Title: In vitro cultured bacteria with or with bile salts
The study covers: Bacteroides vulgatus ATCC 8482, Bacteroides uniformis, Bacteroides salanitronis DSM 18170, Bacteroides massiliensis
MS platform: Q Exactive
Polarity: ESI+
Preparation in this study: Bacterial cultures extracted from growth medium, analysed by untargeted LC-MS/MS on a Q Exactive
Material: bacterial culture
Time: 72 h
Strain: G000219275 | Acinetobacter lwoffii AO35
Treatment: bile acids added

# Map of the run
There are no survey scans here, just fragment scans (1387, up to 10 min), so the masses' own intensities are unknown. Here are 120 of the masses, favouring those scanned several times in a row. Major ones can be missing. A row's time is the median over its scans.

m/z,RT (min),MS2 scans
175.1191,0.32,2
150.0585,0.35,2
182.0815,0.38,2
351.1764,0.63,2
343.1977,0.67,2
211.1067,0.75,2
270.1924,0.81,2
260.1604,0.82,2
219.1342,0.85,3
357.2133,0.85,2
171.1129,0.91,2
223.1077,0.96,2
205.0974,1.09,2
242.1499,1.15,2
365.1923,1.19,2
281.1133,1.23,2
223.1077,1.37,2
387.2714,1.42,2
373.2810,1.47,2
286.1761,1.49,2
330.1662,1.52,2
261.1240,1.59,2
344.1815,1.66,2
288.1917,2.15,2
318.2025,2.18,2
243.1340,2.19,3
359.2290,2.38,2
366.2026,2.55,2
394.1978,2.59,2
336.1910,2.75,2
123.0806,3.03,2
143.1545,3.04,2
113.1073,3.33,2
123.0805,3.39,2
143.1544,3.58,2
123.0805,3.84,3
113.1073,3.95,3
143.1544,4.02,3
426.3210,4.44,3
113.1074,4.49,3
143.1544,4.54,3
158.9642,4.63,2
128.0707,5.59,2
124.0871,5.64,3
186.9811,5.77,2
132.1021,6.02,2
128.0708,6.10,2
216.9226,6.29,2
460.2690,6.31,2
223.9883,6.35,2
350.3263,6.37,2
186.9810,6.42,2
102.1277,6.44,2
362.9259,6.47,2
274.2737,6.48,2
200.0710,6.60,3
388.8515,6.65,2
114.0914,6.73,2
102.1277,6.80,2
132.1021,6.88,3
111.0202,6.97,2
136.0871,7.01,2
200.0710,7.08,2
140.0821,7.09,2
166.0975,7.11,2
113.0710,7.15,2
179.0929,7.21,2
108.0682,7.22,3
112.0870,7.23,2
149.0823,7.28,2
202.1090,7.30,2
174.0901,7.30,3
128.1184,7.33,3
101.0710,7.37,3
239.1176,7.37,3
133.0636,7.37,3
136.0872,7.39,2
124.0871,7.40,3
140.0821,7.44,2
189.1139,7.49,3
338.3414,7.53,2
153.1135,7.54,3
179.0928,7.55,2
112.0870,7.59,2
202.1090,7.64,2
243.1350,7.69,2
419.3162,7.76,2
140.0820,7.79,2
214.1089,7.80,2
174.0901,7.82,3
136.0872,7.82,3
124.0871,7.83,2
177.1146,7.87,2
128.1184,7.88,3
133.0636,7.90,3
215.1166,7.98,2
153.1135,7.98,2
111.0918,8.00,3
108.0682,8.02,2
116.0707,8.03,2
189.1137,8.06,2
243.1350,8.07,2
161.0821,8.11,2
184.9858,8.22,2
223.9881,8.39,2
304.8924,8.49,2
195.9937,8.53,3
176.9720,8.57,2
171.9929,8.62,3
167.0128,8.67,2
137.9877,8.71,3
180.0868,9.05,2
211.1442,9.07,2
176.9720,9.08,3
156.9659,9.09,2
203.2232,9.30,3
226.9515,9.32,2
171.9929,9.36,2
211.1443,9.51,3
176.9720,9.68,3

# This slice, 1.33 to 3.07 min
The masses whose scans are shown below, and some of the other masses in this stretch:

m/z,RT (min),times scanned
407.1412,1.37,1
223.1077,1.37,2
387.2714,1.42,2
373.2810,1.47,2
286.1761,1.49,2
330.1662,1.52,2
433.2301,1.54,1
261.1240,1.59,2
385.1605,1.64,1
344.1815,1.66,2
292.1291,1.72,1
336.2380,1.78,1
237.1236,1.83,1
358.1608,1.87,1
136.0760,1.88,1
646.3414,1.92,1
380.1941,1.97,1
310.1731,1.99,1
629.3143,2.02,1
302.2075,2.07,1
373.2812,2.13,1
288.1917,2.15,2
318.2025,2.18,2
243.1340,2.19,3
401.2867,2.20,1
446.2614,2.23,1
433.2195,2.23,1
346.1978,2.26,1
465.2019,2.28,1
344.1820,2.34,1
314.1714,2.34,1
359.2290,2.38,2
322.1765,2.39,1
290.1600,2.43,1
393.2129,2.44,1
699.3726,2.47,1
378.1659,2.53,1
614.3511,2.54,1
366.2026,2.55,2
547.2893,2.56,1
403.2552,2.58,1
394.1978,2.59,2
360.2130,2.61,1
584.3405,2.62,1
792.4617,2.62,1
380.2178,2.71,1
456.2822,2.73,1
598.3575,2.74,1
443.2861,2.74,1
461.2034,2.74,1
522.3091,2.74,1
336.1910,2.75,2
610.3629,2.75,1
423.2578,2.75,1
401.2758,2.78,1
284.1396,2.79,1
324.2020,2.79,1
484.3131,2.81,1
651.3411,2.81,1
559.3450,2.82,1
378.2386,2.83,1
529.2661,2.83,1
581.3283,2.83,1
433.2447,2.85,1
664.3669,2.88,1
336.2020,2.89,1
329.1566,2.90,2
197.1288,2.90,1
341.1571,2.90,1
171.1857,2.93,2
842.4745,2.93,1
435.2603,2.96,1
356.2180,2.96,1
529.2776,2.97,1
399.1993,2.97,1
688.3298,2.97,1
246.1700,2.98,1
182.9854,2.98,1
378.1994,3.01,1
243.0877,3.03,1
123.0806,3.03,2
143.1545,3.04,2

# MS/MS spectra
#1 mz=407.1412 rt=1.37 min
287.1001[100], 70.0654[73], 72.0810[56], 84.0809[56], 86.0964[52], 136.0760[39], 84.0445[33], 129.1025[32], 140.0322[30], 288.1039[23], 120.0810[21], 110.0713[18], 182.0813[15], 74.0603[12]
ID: Tentative composition C20H21F2N2O5+. (p = 0.61).
Fragment ions:
m/z 287.1001 C16H13F2N2O+
m/z 182.0813 C9H12NO3+
m/z 136.0760 C8H10NO+
m/z 129.1025 C6H13N2O+
m/z 120.0810 C8H10N+
m/z 86.0964 C5H12N+
m/z 84.0809 C5H10N+
m/z 84.0445 C4H6NO+
m/z 74.0603 C3H8NO+
m/z 72.0810 C4H10N+
m/z 70.0654 C4H8N+

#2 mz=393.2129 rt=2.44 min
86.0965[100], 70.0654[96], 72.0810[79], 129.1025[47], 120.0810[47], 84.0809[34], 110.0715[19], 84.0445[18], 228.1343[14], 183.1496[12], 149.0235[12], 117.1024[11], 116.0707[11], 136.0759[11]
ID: Tentatively Val-Gln-Phe, CC(C)C(N)C(=O)NC(CCC(N)=O)C(=O)NC(Cc1ccccc1)C(=O)O or a related isomer (C19H28N4O5, [M+H]+). This scan alone may not settle the call. (p = 0.68).
Fragment ions:
m/z 228.1343 C10H18N3O3+
m/z 183.1496 C10H19N2O+
m/z 149.0235 C8H5O3+
m/z 136.0759 C8H10NO+
m/z 129.1025 C6H13N2O+
m/z 120.0810 C8H10N+
m/z 117.1024 C5H13N2O+
m/z 116.0707 C5H10NO2+
m/z 110.0715 C5H8N3+
m/z 86.0965 C5H12N+
m/z 84.0809 C5H10N+
m/z 84.0445 C4H6NO+
m/z 72.0810 C4H10N+
m/z 70.0654 C4H8N+

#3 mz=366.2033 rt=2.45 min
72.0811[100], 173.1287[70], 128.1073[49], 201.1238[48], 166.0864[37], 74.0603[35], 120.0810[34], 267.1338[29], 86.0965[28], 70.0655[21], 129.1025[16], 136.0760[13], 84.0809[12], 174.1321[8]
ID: Likely formula C18H27N3O5 ([M+H]+, ion C18H28N3O5+). (p = 0.98). Class: Polypeptides.
Possible structures for C18H27N3O5 [M+H]+ (probability):
Val-Thr-Phe, CC(C)C(N)C(=O)NC(C(=O)NC(Cc1ccccc1)C(=O)O)C(C)O: 0.26
Thr-Val-Phe, CC(C)C(NC(=O)C(N)C(C)O)C(=O)NC(Cc1ccccc1)C(=O)O: 0.08
none of these: 0.66
Fragment ions:
m/z 267.1338 C13H19N2O4+ loss of C5H9NO
m/z 201.1238 C9H17N2O3+
m/z 173.1287 C8H17N2O2+
m/z 166.0864 C9H12NO2+
m/z 136.0760 C8H10NO+
m/z 129.1025 C6H13N2O+
m/z 128.1073 C7H14NO+
m/z 120.0810 C8H10N+
m/z 86.0965 C5H12N+
m/z 84.0809 C5H10N+
m/z 74.0603 C3H8NO+
m/z 72.0811 C4H10N+
m/z 70.0655 C4H8N+

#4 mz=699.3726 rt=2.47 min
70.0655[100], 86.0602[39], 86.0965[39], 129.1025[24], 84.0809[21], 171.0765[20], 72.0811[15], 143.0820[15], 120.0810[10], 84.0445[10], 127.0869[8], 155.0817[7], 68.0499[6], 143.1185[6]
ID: By mass alone: 171.0765 C7H11N2O3+, 155.0817 C7H11N2O2+, 143.1185 C7H15N2O+, 143.0820 C6H11N2O2+, 129.1025 C6H13N2O+, 127.0869 C6H11N2O+, 120.0810 C8H10N+, 86.0965 C5H12N+, 86.0602 C4H8NO+, 84.0809 C5H10N+, 84.0445 C4H6NO+, 72.0811 C4H10N+, 70.0655 C4H8N+, 68.0499 C4H6N+. Tentative formulas, best first: C38H50F3N4O5+ 0.41.

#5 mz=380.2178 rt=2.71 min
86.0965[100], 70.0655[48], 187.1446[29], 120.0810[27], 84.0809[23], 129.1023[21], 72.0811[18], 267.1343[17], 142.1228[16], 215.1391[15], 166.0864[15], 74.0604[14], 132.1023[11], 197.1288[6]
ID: Tentatively Thr-Ile-Phe, CCC(C)C(NC(=O)C(N)C(C)O)C(=O)NC(Cc1ccccc1)C(=O)O or a related isomer (C19H29N3O5, [M+H]+). (p = 0.52).
Fragment ions:
m/z 267.1343 C13H19N2O4+
m/z 215.1391 C10H19N2O3+
m/z 197.1288 C10H17N2O2+
m/z 187.1446 C9H19N2O2+
m/z 166.0864 C9H12NO2+
m/z 142.1228 C8H16NO+
m/z 132.1023 C6H14NO2+
m/z 129.1023 C6H13N2O+
m/z 120.0810 C8H10N+
m/z 86.0965 C5H12N+
m/z 84.0809 C5H10N+
m/z 74.0604 C3H8NO+
m/z 72.0811 C4H10N+
m/z 70.0655 C4H8N+

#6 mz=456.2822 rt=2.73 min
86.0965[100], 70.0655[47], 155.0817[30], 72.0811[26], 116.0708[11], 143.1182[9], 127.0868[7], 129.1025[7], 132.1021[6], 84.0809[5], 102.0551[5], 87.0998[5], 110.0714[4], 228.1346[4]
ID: Likely formula C21H37N5O6 ([M+H]+, ion C21H38N5O6+). (p = 0.81).
Fragment ions:
m/z 228.1346 C10H18N3O3+
m/z 155.0817 C7H11N2O2+
m/z 143.1182 C7H15N2O+
m/z 132.1021 C6H14NO2+
m/z 129.1025 C6H13N2O+
m/z 127.0868 C6H11N2O+
m/z 116.0708 C5H10NO2+
m/z 110.0714 C5H8N3+
m/z 102.0551 C4H8NO2+
m/z 86.0965 C5H12N+
m/z 84.0809 C5H10N+
m/z 72.0811 C4H10N+
m/z 70.0655 C4H8N+

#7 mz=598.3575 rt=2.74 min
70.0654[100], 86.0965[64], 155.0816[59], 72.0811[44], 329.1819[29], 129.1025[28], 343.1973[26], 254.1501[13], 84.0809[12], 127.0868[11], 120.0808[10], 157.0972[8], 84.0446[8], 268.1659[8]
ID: By mass alone: 157.0972 C7H13N2O2+, 155.0816 C7H11N2O2+, 129.1025 C6H13N2O+, 127.0868 C6H11N2O+, 120.0808 C8H10N+, 86.0965 C5H12N+, 84.0809 C5H10N+, 84.0446 C4H6NO+, 72.0811 C4H10N+, 70.0654 C4H8N+.

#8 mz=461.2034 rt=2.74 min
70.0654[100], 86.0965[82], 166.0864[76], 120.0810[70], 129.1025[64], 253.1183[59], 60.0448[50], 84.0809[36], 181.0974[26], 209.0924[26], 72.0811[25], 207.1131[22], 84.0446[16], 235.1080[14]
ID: Likely formula C22H28N4O7 ([M+H]+, ion C22H29N4O7+). (p = 0.77).
Fragment ions:
m/z 253.1183 C12H17N2O4+
m/z 235.1080 C12H15N2O3+
m/z 209.0924 C10H13N2O3+
m/z 207.1131 C11H15N2O2+
m/z 181.0974 C9H13N2O2+
m/z 166.0864 C9H12NO2+
m/z 129.1025 C6H13N2O+
m/z 120.0810 C8H10N+
m/z 86.0965 C5H12N+
m/z 84.0809 C5H10N+
m/z 84.0446 C4H6NO+
m/z 72.0811 C4H10N+
m/z 70.0654 C4H8N+
m/z 60.0448 C2H6NO+

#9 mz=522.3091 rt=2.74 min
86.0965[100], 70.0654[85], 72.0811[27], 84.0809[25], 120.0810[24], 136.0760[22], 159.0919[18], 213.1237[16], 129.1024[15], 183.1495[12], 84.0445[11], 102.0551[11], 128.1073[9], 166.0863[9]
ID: By mass alone: 159.0919 C10H11N2+, 136.0760 C8H10NO+, 129.1024 C6H13N2O+, 128.1073 C7H14NO+, 120.0810 C8H10N+, 102.0551 C4H8NO2+, 86.0965 C5H12N+, 84.0809 C5H10N+, 84.0445 C4H6NO+, 72.0811 C4H10N+, 70.0654 C4H8N+.

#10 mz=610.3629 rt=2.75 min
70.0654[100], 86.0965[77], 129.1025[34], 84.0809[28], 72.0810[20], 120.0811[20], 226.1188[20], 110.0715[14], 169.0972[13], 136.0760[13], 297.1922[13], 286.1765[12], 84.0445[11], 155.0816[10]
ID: By mass alone: 169.0972 C8H13N2O2+, 155.0816 C7H11N2O2+, 136.0760 C8H10NO+, 129.1025 C6H13N2O+, 120.0811 C8H10N+, 110.0715 C5H8N3+, 86.0965 C5H12N+, 84.0809 C5H10N+, 84.0445 C4H6NO+, 72.0810 C4H10N+, 70.0654 C4H8N+.

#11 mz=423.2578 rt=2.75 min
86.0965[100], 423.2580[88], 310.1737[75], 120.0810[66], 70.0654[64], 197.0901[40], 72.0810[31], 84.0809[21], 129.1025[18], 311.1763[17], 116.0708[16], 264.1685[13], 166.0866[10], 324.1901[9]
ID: Tentative composition C19H36N4NaO5+. (p = 0.56).
Fragment ions:
m/z 423.2580 C19H36N4NaO5+ (precursor)
m/z 324.1901 C14H27N3NaO4+ loss of C5H9NO
m/z 310.1737 C13H25N3NaO4+
m/z 264.1685 C12H23N3NaO2+
m/z 197.0901 C7H14N2NaO3+
m/z 166.0866 C9H12NO2+
m/z 129.1025 C6H13N2O+
m/z 120.0810 C8H10N+
m/z 116.0708 C5H10NO2+
m/z 86.0965 C5H12N+
m/z 84.0809 C5H10N+
m/z 72.0810 C4H10N+
m/z 70.0654 C4H8N+

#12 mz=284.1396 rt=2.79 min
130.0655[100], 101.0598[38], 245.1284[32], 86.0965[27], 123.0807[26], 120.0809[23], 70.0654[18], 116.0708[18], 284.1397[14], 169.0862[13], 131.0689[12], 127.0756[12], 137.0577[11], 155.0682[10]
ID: Likely formula C16H17N3O2 ([M+H]+, ion C16H18N3O2+). (p = 0.86).
Possible structures for C16H17N3O2 [M+H]+ (probability):
cyclo(L-Trp-L-Pro), O=C1NC(Cc2c[nH]c3ccccc23)C(=O)N2CCCC12: 0.26
none of these: 0.74
Fragment ions:
m/z 284.1397 C16H18N3O2+ (precursor)
m/z 245.1284 C14H17N2O2+ loss of C2HN
m/z 155.0682 C6H9N3O2+•
m/z 137.0577 C6H7N3O+•
m/z 130.0655 C9H8N+
m/z 127.0756 C7H11O2+
m/z 123.0807 C8H11O+
m/z 120.0809 C8H10N+
m/z 116.0708 C5H10NO2+
m/z 101.0598 C5H9O2+
m/z 86.0965 C5H12N+
m/z 70.0654 C4H8N+

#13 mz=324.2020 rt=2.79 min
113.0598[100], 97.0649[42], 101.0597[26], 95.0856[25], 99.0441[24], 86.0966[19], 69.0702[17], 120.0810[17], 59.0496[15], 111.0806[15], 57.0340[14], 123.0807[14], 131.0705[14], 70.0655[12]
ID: Likely formula C14H26O7 ([M+NH4]+, ion C14H30NO7+). (p = 0.88).
Fragment ions:
m/z 131.0705 C6H11O3+
m/z 123.0807 C8H11O+
m/z 113.0598 C6H9O2+
m/z 111.0806 C7H11O+
m/z 101.0597 C5H9O2+
m/z 99.0441 C5H7O2+
m/z 97.0649 C6H9O+
m/z 95.0856 C7H11+
m/z 69.0702 C5H9+
m/z 59.0496 C3H7O+
m/z 57.0340 C3H5O+

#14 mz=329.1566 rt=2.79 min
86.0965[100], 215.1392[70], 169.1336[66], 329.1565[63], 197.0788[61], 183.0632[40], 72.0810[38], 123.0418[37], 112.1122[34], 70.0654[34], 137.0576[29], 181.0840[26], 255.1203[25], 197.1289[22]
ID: By mass alone: 169.1336 C9H17N2O+, 112.1122 C7H14N+, 86.0965 C5H12N+, 72.0810 C4H10N+, 70.0654 C4H8N+. Tentative formulas, best first: C12H21N6O5+ 0.26.

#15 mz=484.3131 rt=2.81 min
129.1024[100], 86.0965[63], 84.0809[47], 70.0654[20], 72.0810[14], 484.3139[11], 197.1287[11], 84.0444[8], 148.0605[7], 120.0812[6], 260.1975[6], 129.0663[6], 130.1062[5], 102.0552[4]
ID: Likely formula C23H41N5O6 ([M+H]+, ion C23H42N5O6+). (p = 0.86).
Fragment ions:
m/z 484.3139 C23H42N5O6+ (precursor)
m/z 260.1975 C12H26N3O3+
m/z 197.1287 C10H17N2O2+
m/z 148.0605 C5H10NO4+
m/z 129.1024 C6H13N2O+
m/z 129.0663 C5H9N2O2+
m/z 120.0812 C8H10N+
m/z 86.0965 C5H12N+
m/z 84.0809 C5H10N+
m/z 84.0444 C4H6NO+
m/z 72.0810 C4H10N+
m/z 70.0654 C4H8N+

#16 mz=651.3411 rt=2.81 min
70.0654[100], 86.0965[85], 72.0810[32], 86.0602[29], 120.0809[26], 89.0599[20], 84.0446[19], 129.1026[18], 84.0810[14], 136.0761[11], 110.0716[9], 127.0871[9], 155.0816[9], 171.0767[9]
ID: By mass alone: 171.0767 C7H11N2O3+, 155.0816 C7H11N2O2+, 136.0761 C8H10NO+, 129.1026 C6H13N2O+, 127.0871 C6H11N2O+, 120.0809 C8H10N+, 110.0716 C5H8N3+, 89.0599 C4H9O2+, 86.0965 C5H12N+, 86.0602 C4H8NO+, 84.0810 C5H10N+, 84.0446 C4H6NO+, 72.0810 C4H10N+, 70.0654 C4H8N+.

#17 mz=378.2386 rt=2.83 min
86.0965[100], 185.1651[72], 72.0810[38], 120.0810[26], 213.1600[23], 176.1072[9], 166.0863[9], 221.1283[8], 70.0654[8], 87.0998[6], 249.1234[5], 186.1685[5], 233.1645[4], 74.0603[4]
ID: Likely formula C20H31N3O4 ([M+H]+, ion C20H32N3O4+). (p = 0.97). Class: Polypeptides.
Possible structures for C20H31N3O4 [M+H]+ (probability):
Val-Leu-Phe, CC(C)CC(NC(=O)C(N)C(C)C)C(=O)NC(Cc1ccccc1)C(=O)O: 0.19
Val-Ile-Phe, CCC(C)C(NC(=O)C(N)C(C)C)C(=O)NC(Cc1ccccc1)C(=O)O: 0.08
none of these: 0.73
Fragment ions:
m/z 249.1234 C13H17N2O3+
m/z 233.1645 C14H21N2O+
m/z 221.1283 C12H17N2O2+
m/z 213.1600 C11H21N2O2+
m/z 185.1651 C10H21N2O+
m/z 176.1072 C11H14NO+
m/z 166.0863 C9H12NO2+
m/z 120.0810 C8H10N+
m/z 86.0965 C5H12N+
m/z 74.0603 C3H8NO+
m/z 72.0810 C4H10N+
m/z 70.0654 C4H8N+

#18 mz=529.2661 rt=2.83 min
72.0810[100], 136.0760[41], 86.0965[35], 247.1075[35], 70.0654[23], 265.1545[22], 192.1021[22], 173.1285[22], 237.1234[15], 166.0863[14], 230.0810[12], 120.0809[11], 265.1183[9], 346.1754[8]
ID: By mass alone: 173.1285 C8H17N2O2+, 136.0760 C8H10NO+, 120.0809 C8H10N+, 86.0965 C5H12N+, 72.0810 C4H10N+, 70.0654 C4H8N+. Tentative formulas, best first: C27H37N4O7+ 0.15.

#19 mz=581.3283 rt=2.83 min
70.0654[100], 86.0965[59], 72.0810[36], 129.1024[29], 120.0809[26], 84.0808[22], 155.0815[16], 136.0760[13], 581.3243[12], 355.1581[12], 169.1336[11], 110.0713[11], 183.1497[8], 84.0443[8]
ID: Likely formula C25H46N6O8 ([M+Na]+, ion C25H46N6NaO8+). Another ion of the same compound would help confirm this. (p = 0.77).
Fragment ions:
m/z 581.3243 C25H46N6NaO8+ (precursor)
m/z 183.1497 C10H19N2O+
m/z 169.1336 C9H17N2O+
m/z 155.0815 C7H11N2O2+
m/z 136.0760 C8H10NO+
m/z 129.1024 C6H13N2O+
m/z 120.0809 C8H10N+
m/z 110.0713 C5H8N3+
m/z 86.0965 C5H12N+
m/z 84.0808 C5H10N+
m/z 84.0443 C4H6NO+
m/z 72.0810 C4H10N+
m/z 70.0654 C4H8N+

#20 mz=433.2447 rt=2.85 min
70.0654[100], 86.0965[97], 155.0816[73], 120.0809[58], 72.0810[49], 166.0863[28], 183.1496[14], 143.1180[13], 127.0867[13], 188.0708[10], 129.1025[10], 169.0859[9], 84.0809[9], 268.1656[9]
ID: Tentative composition C22H33N4O5+. (p = 0.56).
Fragment ions:
m/z 268.1656 C13H22N3O3+
m/z 188.0708 C11H10NO2+
m/z 183.1496 C10H19N2O+
m/z 169.0859 C9H13O3+
m/z 166.0863 C9H12NO2+
m/z 155.0816 C7H11N2O2+
m/z 143.1180 C7H15N2O+
m/z 129.1025 C6H13N2O+
m/z 127.0867 C6H11N2O+
m/z 120.0809 C8H10N+
m/z 86.0965 C5H12N+
m/z 84.0809 C5H10N+
m/z 72.0810 C4H10N+
m/z 70.0654 C4H8N+

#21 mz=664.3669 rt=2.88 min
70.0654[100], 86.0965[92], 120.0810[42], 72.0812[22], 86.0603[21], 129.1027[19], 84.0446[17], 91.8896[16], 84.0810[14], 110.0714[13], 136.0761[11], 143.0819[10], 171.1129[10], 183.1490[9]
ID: By mass alone: 171.1129 C8H15N2O2+, 143.0819 C6H11N2O2+, 136.0761 C8H10NO+, 129.1027 C6H13N2O+, 120.0810 C8H10N+, 110.0714 C5H8N3+, 86.0965 C5H12N+, 86.0603 C4H8NO+, 84.0810 C5H10N+, 84.0446 C4H6NO+, 72.0812 C4H10N+, 70.0654 C4H8N+.

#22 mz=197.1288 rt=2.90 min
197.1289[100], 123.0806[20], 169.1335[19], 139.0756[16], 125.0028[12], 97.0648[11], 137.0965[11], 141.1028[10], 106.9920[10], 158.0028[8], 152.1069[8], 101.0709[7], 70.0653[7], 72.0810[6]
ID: Tentative composition C10H17N2O2+. Possibly formed in the source. (p = 0.64).
Fragment ions:
m/z 197.1289 C10H17N2O2+ (precursor)
m/z 169.1335 C9H17N2O+ loss of CO
m/z 152.1069 C9H14NO+ loss of CH3NO
m/z 141.1028 C7H13N2O+ loss of C3H4O
m/z 139.0756 C8H11O2+ loss of C2H6N2
m/z 137.0965 C9H13O+ loss of CH4N2O
m/z 123.0806 C8H11O+ loss of C2H6N2O
m/z 101.0709 C4H9N2O+ loss of C6H8O
m/z 97.0648 C6H9O+
m/z 72.0810 C4H10N+
m/z 70.0653 C4H8N+

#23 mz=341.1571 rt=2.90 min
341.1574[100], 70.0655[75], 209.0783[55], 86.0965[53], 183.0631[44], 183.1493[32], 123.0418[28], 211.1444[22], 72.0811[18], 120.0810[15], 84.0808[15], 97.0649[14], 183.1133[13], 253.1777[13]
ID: By mass alone: 120.0810 C8H10N+, 97.0649 C6H9O+, 86.0965 C5H12N+, 84.0808 C5H10N+, 72.0811 C4H10N+, 70.0655 C4H8N+.

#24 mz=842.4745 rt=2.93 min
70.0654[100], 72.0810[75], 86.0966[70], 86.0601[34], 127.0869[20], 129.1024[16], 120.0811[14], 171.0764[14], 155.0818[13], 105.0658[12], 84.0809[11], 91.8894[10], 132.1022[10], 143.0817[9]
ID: By mass alone: 171.0764 C7H11N2O3+, 155.0818 C7H11N2O2+, 143.0817 C6H11N2O2+, 132.1022 C6H14NO2+, 129.1024 C6H13N2O+, 127.0869 C6H11N2O+, 120.0811 C8H10N+, 105.0658 C3H9N2O2+, 86.0966 C5H12N+, 86.0601 C4H8NO+, 84.0809 C5H10N+, 72.0810 C4H10N+, 70.0654 C4H8N+.

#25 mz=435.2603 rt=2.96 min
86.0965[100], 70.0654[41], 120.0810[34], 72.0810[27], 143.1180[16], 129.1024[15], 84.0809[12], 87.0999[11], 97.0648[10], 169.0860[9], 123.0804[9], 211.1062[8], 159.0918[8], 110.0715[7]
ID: Tentative composition C22H35N4O5+. Another ion of the same compound would help confirm this. (p = 0.90).
Fragment ions:
m/z 169.0860 C9H13O3+
m/z 159.0918 C10H11N2+
m/z 143.1180 C7H15N2O+
m/z 129.1024 C6H13N2O+
m/z 123.0804 C8H11O+
m/z 120.0810 C8H10N+
m/z 110.0715 C5H8N3+
m/z 97.0648 C6H9O+
m/z 86.0965 C5H12N+
m/z 84.0809 C5H10N+
m/z 72.0810 C4H10N+
m/z 70.0654 C4H8N+

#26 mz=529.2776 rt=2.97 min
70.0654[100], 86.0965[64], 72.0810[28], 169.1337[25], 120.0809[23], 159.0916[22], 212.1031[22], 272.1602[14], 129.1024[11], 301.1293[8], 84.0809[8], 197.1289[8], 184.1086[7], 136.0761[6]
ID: Likely formula C23H40N6O6S ([M+H]+, ion C23H41N6O6S+). This scan alone may not settle the call. (p = 0.75).
Possible structures for C23H40N6O6S [M+H]+ (probability):
CSCCC(NC(=O)C1CCCN1C(=O)C(CCCCN)NC(=O)CNC(=O)C1CCCN1)C(=O)O (in silico): 0.12
none of these: 0.88
Fragment ions:
m/z 301.1293 C7H21N6O5S+
m/z 272.1602 C12H22N3O4+
m/z 212.1031 C9H14N3O3+
m/z 197.1289 C10H17N2O2+
m/z 184.1086 C8H14N3O2+
m/z 169.1337 C9H17N2O+
m/z 159.0916 C10H11N2+
m/z 136.0761 C8H10NO+
m/z 129.1024 C6H13N2O+
m/z 120.0809 C8H10N+
m/z 86.0965 C5H12N+
m/z 84.0809 C5H10N+
m/z 72.0810 C4H10N+
m/z 70.0654 C4H8N+

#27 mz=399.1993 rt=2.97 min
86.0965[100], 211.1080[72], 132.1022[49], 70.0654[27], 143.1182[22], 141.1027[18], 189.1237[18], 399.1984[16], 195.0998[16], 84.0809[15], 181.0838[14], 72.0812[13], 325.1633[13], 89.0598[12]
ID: By mass alone: 143.1182 C7H15N2O+, 141.1027 C7H13N2O+, 132.1022 C6H14NO2+, 89.0598 C4H9O2+, 86.0965 C5H12N+, 84.0809 C5H10N+, 72.0812 C4H10N+, 70.0654 C4H8N+. Tentative formulas, best first: C16H27N6O6+ 0.17.

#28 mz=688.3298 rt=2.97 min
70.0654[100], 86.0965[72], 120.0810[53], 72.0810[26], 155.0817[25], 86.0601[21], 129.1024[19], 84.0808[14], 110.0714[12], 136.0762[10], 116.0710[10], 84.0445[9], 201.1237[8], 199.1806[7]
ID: By mass alone: 155.0817 C7H11N2O2+, 136.0762 C8H10NO+, 129.1024 C6H13N2O+, 120.0810 C8H10N+, 116.0710 C5H10NO2+, 110.0714 C5H8N3+, 86.0965 C5H12N+, 86.0601 C4H8NO+, 84.0808 C5H10N+, 84.0445 C4H6NO+, 72.0810 C4H10N+, 70.0654 C4H8N+.

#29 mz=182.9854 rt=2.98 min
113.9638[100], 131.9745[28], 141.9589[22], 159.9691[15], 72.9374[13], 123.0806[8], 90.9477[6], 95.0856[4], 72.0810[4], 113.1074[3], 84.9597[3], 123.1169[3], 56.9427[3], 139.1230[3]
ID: Likely inorganic or metal-containing ion. (p = 0.80)

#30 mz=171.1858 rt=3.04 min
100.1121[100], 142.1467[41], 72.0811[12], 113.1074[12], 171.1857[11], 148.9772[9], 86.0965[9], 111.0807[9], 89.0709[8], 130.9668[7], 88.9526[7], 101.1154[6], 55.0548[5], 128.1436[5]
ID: Likely formula C10H22N2 ([M+H]+, ion C10H23N2+). (p = 0.87).
Possible structures for C10H22N2 [M+H]+ (probability):
N,N,N',N'-tetraethylethene-1,2-diamine, CCN(C=CN(CC)CC)CC: 0.17
none of these: 0.83
Fragment ions:
m/z 171.1857 C10H23N2+ (precursor)
m/z 128.1436 C8H18N+ loss of C2H5N
m/z 113.1074 C6H13N2+ loss of C4H10
m/z 100.1121 C6H14N+ loss of C4H9N
m/z 86.0965 C5H12N+ loss of C5H11N
m/z 72.0811 C4H10N+ loss of C6H13N
m/z 55.0548 C4H7+

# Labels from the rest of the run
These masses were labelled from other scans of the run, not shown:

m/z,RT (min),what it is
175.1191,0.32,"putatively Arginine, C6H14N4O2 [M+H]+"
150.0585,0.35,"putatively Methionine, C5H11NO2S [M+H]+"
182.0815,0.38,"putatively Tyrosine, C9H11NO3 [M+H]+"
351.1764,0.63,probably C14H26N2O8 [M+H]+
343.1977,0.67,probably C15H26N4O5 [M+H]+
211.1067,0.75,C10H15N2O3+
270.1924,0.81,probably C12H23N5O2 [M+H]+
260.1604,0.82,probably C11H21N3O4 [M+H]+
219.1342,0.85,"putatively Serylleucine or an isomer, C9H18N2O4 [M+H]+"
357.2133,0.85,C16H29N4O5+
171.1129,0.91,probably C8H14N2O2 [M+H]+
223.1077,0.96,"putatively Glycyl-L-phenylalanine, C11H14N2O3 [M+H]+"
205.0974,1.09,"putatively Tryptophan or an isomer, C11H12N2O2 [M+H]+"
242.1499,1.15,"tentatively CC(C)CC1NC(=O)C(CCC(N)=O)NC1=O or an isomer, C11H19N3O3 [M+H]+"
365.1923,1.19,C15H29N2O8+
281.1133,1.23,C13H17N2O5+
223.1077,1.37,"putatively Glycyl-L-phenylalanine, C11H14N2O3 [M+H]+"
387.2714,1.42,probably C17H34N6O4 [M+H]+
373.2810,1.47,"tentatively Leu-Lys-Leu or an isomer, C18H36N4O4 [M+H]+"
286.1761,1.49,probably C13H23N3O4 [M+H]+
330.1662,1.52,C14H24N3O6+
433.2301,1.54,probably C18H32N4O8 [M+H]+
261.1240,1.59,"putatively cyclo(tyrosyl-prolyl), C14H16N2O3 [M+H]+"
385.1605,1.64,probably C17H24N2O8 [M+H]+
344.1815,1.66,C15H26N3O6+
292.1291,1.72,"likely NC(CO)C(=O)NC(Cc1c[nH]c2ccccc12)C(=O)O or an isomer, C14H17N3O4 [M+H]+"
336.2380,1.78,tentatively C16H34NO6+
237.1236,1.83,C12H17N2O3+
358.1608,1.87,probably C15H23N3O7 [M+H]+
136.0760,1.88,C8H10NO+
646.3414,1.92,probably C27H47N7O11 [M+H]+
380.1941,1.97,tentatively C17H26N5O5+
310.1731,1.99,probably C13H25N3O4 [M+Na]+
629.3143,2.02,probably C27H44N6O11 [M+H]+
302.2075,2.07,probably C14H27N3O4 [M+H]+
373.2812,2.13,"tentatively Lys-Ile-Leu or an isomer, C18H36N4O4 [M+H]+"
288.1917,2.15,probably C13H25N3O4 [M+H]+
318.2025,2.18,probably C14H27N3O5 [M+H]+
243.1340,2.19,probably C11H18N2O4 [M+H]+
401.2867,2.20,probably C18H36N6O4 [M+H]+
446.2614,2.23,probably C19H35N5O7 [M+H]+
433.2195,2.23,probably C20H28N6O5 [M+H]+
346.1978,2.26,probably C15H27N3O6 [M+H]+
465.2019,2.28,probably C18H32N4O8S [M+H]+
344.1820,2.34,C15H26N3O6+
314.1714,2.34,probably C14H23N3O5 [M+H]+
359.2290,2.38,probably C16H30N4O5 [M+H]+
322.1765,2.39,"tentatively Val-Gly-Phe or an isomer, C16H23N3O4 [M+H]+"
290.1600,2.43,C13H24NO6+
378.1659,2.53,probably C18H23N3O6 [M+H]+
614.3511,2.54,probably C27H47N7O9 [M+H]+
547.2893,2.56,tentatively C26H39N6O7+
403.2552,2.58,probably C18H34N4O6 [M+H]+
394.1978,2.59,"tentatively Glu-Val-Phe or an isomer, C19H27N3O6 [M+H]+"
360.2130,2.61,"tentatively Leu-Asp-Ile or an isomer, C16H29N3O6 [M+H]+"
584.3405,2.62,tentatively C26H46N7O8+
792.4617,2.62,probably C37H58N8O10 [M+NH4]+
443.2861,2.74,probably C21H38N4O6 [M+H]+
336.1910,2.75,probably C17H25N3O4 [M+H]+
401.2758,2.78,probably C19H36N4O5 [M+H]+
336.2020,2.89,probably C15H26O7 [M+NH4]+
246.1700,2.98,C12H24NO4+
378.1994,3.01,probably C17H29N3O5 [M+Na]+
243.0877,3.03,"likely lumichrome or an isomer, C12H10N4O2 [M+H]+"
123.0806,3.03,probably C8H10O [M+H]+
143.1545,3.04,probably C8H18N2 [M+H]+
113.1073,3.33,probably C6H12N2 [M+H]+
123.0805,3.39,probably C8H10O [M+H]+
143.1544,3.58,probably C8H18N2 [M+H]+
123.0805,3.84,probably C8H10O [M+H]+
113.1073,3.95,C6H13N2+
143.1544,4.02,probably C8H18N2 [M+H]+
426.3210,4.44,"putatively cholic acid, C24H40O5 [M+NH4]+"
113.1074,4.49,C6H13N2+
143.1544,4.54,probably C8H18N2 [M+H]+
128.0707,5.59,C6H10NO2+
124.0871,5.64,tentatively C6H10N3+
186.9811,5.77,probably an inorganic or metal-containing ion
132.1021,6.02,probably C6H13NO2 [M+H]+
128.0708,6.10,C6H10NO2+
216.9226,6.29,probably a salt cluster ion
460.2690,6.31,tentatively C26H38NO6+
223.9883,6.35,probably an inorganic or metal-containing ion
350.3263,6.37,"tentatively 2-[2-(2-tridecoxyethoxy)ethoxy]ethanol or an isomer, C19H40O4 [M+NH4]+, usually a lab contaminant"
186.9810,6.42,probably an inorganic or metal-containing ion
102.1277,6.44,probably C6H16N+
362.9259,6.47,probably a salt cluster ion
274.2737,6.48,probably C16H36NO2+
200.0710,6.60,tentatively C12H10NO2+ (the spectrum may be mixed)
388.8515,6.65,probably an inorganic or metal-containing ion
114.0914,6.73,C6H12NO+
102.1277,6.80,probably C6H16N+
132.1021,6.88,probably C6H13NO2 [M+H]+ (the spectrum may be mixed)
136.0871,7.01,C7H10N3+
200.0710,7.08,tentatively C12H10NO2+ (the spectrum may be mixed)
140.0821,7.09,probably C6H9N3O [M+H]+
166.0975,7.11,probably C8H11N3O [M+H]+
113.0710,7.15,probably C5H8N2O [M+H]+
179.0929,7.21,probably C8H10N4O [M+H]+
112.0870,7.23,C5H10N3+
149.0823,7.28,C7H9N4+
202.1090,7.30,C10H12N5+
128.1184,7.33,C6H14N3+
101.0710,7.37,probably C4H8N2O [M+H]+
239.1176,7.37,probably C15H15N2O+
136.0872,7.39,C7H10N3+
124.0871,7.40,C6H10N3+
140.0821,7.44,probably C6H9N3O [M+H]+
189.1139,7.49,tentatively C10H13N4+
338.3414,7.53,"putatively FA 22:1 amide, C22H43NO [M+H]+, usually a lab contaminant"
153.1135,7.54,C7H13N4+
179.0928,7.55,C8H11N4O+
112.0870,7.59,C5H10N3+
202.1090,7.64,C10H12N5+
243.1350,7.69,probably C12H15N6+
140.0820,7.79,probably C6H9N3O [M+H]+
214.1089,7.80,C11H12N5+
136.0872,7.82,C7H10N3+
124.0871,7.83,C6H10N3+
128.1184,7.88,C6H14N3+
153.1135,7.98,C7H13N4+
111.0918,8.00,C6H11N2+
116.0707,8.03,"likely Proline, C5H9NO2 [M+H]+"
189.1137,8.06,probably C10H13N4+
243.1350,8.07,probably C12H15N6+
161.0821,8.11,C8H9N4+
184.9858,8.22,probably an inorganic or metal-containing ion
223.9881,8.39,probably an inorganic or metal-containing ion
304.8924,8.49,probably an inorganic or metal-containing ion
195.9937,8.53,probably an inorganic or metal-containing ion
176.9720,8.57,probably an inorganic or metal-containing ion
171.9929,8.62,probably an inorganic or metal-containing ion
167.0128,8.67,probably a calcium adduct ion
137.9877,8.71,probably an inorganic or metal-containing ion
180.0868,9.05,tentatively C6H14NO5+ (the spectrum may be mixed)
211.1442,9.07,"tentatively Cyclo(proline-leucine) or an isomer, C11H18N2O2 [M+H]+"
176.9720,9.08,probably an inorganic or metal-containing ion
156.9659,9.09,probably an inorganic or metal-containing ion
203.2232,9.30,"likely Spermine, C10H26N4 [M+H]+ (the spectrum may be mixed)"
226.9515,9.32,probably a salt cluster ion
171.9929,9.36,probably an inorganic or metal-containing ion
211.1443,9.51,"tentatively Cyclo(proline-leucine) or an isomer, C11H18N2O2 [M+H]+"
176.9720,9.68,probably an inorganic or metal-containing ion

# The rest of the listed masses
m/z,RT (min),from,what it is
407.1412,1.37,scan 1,tentatively C20H21F2N2O5+
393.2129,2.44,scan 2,"tentatively Val-Gln-Phe or an isomer, C19H28N4O5 [M+H]+"
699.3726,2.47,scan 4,not assigned
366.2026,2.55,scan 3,probably C18H27N3O5 [M+H]+
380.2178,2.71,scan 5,"tentatively Thr-Ile-Phe or an isomer, C19H29N3O5 [M+H]+"
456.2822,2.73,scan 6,probably C21H37N5O6 [M+H]+
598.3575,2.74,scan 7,not assigned
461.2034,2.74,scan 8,probably C22H28N4O7 [M+H]+
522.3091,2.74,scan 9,not assigned
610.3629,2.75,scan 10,not assigned
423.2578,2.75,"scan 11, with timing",probably [M+Na]+ of the molecule that gives 401.2758 (C19H36N4O5)
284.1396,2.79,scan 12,probably C16H17N3O2 [M+H]+
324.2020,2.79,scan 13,probably C14H26O7 [M+NH4]+
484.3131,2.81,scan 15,probably C23H41N5O6 [M+H]+
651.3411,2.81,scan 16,not assigned
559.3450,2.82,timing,probably [M+H]+ of the molecule that gives 581.3283 (C25H46N6O8)
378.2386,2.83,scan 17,probably C20H31N3O4 [M+H]+
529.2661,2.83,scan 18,not assigned
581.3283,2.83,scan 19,probably C25H46N6O8 [M+Na]+
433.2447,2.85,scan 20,tentatively C22H33N4O5+
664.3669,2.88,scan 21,not assigned
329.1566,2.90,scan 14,not assigned
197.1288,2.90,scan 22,tentatively C10H17N2O2+
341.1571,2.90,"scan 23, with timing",probably [M+Na]+ of the molecule that gives 336.2020 (C15H26O7)
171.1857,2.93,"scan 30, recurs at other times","probably C10H22N2 [M+H]+ (perhaps background, or a peak's tail)"
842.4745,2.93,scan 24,not assigned
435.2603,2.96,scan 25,tentatively C22H35N4O5+
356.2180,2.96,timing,probably [M+H]+ of the molecule that gives 378.1994 (C17H29N3O5)
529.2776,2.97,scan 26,probably C23H40N6O6S [M+H]+
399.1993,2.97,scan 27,not assigned
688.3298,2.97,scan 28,not assigned
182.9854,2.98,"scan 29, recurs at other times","probably an inorganic or metal-containing ion (perhaps background, or a peak's tail)"
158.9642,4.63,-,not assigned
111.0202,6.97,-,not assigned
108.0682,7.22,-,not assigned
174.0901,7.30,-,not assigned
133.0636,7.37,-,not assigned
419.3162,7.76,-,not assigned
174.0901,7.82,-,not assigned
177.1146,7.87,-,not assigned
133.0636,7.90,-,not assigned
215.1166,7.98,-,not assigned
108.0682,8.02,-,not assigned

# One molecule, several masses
- At 2.78 min, 2 masses probably come from one molecule, C19H36N4O5: 401.2758 [M+H]+ and 423.2578 [M+Na]+.
- At 2.83 min, 2 masses probably come from one molecule, C25H46N6O8: 581.3283 [M+Na]+ and 559.3450 [M+H]+.
- At 2.89 min, 2 masses probably come from one molecule, C15H26O7: 336.2020 [M+NH4]+ and 341.1571 [M+Na]+.
- At 3.01 min, 2 masses probably come from one molecule, C17H29N3O5: 378.1994 [M+Na]+ and 356.2180 [M+H]+.